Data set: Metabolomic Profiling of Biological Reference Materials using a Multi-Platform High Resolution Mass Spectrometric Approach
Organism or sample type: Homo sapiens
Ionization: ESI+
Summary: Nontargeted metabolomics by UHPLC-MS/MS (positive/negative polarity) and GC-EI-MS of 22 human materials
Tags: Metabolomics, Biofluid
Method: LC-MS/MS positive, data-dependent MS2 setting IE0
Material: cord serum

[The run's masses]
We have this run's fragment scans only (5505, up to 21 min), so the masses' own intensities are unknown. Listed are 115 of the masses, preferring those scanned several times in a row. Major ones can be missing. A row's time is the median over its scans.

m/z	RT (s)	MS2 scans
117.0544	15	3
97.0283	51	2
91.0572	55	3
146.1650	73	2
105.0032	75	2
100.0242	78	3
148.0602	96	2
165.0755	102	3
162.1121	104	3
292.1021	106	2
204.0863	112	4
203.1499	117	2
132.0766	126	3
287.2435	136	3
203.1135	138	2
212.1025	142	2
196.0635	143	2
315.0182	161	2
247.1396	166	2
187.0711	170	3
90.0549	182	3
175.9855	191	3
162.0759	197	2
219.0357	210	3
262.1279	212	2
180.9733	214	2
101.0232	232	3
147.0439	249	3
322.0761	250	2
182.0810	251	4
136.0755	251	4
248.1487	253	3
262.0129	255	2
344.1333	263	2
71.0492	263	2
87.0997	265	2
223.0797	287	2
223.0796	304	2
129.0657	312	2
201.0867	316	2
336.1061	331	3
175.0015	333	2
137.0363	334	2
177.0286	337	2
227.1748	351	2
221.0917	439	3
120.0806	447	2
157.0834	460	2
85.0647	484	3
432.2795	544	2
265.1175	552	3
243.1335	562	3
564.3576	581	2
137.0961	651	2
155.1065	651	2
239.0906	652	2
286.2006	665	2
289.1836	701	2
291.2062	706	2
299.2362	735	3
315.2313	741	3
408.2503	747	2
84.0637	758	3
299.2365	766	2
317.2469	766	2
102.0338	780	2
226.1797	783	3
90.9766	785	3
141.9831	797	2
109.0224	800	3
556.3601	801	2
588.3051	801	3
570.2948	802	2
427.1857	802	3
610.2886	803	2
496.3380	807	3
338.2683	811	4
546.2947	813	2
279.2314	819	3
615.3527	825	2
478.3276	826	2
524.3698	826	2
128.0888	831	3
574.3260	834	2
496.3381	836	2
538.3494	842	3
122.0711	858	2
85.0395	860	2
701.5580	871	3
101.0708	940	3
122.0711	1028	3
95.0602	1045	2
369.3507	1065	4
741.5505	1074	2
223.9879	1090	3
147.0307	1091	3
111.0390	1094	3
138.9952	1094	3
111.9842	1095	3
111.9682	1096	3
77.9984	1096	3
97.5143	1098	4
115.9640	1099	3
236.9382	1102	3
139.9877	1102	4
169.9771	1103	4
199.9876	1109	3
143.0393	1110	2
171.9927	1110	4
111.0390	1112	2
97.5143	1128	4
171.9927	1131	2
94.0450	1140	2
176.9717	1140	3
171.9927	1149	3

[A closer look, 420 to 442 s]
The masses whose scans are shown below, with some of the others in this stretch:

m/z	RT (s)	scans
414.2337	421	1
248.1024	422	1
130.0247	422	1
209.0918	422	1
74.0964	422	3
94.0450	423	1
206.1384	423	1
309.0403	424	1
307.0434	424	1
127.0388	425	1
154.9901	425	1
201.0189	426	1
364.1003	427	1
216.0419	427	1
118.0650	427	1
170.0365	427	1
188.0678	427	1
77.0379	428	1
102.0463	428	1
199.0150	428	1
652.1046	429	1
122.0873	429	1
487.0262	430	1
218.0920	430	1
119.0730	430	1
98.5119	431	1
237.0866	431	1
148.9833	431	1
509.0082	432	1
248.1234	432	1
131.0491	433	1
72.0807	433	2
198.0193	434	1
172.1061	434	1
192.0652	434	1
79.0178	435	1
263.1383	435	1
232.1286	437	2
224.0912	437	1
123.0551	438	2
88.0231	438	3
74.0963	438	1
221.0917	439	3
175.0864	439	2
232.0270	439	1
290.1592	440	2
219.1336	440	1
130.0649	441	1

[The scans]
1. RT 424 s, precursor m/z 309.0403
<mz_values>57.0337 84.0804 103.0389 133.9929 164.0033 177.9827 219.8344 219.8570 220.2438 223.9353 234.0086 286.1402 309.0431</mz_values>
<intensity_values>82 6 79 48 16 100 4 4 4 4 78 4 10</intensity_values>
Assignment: Losses from the precursor: C2H5NO2 to 234.0086. Fragments with one fitting formula: 103.0389 C4H7O3+, 84.0804 C5H10N+, 57.0337 C3H5O+. No confident formula. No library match.

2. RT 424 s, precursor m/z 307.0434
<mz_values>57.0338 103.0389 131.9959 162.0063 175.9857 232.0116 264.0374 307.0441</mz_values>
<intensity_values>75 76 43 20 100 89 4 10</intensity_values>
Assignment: Losses from the precursor: C2H5NO2 to 232.0116. Ranked ion formulas (unconfirmed): C8H12N4O7P+, score 0.67. Top candidate: [M+H]+ of C8H11N4O7P. If C8H12N4O7P+: peaks explained: 232.0116 C6H7N3O5P+, 175.9857 C3H3N3O4P+, 162.0063 C3H5N3O3P+, 103.0389 C4H7O3+, 57.0338 C3H5O+. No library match.

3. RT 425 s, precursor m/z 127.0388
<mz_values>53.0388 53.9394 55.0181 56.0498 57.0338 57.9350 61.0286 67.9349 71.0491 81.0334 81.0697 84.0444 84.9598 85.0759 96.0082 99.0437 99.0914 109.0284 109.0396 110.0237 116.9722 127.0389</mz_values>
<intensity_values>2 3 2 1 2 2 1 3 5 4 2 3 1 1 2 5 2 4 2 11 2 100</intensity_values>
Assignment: Composition C6H7O3+; not identified further.

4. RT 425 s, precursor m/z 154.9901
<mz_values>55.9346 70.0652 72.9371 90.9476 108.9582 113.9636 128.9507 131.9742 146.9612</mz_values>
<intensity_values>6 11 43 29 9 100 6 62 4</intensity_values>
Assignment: Reads as inorganic or metal-containing ion. (p = 0.80)

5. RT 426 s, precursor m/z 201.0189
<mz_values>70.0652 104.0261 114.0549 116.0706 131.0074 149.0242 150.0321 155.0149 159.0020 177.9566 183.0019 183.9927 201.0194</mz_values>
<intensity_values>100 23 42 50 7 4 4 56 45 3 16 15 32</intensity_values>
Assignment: Likely formula C5H10Cl2N2O2 ([M+H]+, ion C5H11Cl2N2O2+). (p = 0.86). Class: Carboxylic acids and derivatives.
Annotated peaks: 70.0652 = C4H8N+; 104.0261 = C4H7ClN+ (CH4ClNO2 lost); 116.0706 = C5H10NO2+ (HCl2N lost); 150.0321 = C5H9ClNO2+ (H2ClN lost); 183.9927 = C5H8Cl2NO2+ (NH3 lost); 201.0194 = C5H11Cl2N2O2+ precursor
Ranked candidates for C5H10Cl2N2O2 [M+H]+: 2-amino-5-(dichloroamino)pentanoic acid, NC(CCCN(Cl)Cl)C(=O)O: 0.49; O=C(O)C(CCCNCl)NCl (in silico): 0.06; not listed: 0.45

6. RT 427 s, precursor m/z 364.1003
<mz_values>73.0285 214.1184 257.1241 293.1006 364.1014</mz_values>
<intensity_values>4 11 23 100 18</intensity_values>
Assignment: No confident formula. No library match.

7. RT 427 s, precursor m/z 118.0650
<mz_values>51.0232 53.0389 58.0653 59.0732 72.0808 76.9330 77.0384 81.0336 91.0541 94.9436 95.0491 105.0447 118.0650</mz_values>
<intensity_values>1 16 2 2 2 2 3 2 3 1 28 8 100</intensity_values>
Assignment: Ion formula probably C8H8N+.

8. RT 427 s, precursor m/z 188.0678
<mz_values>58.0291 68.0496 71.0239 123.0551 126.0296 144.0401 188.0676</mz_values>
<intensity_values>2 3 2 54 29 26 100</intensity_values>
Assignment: Composition C9H11NNaO2+; not identified further. This ion alone may not settle the call. Much of the strong signal is not assigned to this ion.

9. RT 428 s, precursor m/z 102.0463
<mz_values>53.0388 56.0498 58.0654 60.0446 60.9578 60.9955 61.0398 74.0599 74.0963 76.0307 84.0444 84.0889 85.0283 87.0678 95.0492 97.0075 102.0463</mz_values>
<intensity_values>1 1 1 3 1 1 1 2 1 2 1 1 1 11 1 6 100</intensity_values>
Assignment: No confident formula. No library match.

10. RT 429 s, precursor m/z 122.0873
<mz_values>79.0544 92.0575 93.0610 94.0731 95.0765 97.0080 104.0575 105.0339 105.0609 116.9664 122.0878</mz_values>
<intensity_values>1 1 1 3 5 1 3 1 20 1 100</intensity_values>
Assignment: Losses from the precursor: NH3 to 105.0609, HCN to 95.0765. No confident formula. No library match.

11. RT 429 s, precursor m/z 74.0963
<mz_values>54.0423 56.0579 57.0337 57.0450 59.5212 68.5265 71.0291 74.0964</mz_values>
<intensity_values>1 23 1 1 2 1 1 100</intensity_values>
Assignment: Composition C4H12N+; not identified further.

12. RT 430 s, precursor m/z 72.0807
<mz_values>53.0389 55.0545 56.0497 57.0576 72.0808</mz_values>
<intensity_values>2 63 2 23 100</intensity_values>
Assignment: Likely formula C4H9N ([M+H]+, ion C4H10N+). (p = 0.92).
Annotated peaks: 55.0545 = C4H7+ (NH3 lost); 72.0808 = C4H10N+ precursor
Ranked candidates: Pyrrolidine, C1CCNC1 as [M+H]+: 0.38; 1-amino-2-methylpropan-2-ol, CC(C)(O)CN as [M+H-H2O]+: 0.05; not listed: 0.57

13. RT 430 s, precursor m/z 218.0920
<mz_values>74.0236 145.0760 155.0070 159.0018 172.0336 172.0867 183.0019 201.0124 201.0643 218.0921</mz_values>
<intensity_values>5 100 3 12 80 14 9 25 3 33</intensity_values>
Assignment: Ion formula probably C11H12N3O2+. This ion alone may not settle the call.

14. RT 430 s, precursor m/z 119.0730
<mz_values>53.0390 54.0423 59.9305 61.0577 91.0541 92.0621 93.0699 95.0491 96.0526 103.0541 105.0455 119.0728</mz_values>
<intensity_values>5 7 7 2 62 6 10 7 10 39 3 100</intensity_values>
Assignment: Fragments with one fitting formula: 103.0541 C8H7+, 91.0541 C7H7+, 53.0390 C4H5+. Often a marker: 91.0541 (benzyl or tropylium); isomers are possible. No confident formula. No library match.

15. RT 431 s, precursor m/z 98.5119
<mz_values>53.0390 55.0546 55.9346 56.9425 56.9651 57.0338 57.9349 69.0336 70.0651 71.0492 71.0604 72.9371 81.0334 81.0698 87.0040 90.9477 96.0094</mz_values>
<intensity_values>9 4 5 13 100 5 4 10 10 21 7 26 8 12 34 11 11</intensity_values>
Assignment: No confident formula. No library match.

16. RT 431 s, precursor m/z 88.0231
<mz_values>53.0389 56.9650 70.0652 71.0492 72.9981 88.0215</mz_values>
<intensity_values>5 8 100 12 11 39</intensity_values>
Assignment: No confident formula. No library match.

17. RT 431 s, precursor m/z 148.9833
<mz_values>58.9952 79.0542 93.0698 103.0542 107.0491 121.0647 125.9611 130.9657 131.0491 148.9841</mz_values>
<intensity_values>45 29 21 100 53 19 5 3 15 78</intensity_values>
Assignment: No confident formula. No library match.

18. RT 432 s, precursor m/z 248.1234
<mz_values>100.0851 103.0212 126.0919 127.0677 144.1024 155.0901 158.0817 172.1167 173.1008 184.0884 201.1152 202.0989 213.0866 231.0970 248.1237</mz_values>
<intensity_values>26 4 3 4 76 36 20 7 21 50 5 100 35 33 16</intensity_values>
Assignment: Losses from the precursor: NH3 to 231.0970, H2O + NH3 to 213.0866. No confident formula. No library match.

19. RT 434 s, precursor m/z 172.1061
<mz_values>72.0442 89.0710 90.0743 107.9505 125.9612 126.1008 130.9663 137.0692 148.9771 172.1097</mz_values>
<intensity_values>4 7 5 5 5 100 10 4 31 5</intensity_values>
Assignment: Losses from the precursor: CH2O2 to 126.1008. Fragments with one fitting formula: 89.0710 C3H9N2O+. No confident formula. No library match.

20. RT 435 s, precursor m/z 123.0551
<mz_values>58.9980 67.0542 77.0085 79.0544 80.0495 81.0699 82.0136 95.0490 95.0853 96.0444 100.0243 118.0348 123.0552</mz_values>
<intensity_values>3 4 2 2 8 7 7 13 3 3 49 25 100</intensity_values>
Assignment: Ion formula probably C6H7N2O+.

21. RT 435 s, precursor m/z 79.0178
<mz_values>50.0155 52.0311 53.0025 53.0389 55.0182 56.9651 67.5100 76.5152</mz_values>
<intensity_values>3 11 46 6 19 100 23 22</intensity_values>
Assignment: Composition C5H3O+; not identified further. May be an in-source fragment.

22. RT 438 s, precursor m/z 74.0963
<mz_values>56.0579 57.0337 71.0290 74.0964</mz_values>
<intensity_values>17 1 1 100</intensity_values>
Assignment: Composition C4H12N+; not identified further.

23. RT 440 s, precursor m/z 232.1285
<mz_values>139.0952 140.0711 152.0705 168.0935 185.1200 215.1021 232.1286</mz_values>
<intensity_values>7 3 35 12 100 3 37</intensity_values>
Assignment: Composition C9H18N3O4+; not identified further. A better scan would help confirm this. Much of the strong signal is not assigned to this ion.

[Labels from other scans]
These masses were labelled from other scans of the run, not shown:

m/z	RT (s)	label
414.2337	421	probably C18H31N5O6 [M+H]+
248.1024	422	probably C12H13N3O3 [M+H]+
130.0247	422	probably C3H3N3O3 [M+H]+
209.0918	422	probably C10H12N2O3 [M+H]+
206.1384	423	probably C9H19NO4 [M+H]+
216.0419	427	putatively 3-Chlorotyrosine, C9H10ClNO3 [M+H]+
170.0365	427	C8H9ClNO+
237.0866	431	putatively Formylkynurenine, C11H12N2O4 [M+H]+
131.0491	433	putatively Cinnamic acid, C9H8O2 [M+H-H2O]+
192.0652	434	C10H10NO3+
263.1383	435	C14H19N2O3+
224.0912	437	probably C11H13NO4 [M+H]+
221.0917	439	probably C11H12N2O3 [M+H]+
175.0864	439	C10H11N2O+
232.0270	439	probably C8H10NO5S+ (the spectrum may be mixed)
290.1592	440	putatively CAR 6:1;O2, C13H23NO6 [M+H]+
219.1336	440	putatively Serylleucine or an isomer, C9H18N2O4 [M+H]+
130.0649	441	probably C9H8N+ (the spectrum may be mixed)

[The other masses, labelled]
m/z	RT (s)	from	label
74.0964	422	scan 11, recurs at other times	probably C4H12N+ (perhaps background, or a peak's tail)
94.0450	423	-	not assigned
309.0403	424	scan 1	not assigned
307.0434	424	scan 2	not assigned
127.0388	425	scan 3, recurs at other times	probably C6H7O3+ (perhaps background, or a peak's tail)
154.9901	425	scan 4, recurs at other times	probably an inorganic or metal-containing ion (perhaps background, or a peak's tail)
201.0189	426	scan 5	probably C5H10Cl2N2O2 [M+H]+
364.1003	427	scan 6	not assigned
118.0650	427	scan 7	tentatively C8H8N+
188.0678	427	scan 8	probably C9H11NNaO2+ (the spectrum may be mixed)
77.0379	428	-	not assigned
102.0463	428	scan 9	not assigned
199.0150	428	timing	probably [M+H-NH3]+ of the molecule that gives 216.0419 (putatively 3-Chlorotyrosine)
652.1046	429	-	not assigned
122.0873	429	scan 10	not assigned
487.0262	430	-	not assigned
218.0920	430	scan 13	tentatively C11H12N3O2+
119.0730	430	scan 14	not assigned
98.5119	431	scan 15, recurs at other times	not assigned (perhaps background, or a peak's tail)
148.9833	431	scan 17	not assigned
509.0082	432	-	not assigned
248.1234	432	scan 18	not assigned
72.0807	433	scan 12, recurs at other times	probably C4H9N [M+H]+ (perhaps background, or a peak's tail)
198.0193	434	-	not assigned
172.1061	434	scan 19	not assigned
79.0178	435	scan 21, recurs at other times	probably C5H3O+ (perhaps background, or a peak's tail)
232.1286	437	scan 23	probably C9H18N3O4+ (the spectrum may be mixed)
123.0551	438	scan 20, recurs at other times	tentatively C6H7N2O+ (perhaps background, or a peak's tail)
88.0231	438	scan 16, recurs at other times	not assigned (perhaps background, or a peak's tail)
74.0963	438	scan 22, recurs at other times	probably C4H12N+ (perhaps background, or a peak's tail)

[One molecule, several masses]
- At 427 s, 2 masses probably come from one molecule, putatively 3-Chlorotyrosine (C9H10ClNO3): 216.0419 [M+H]+ and 199.0150 [M+H-NH3]+.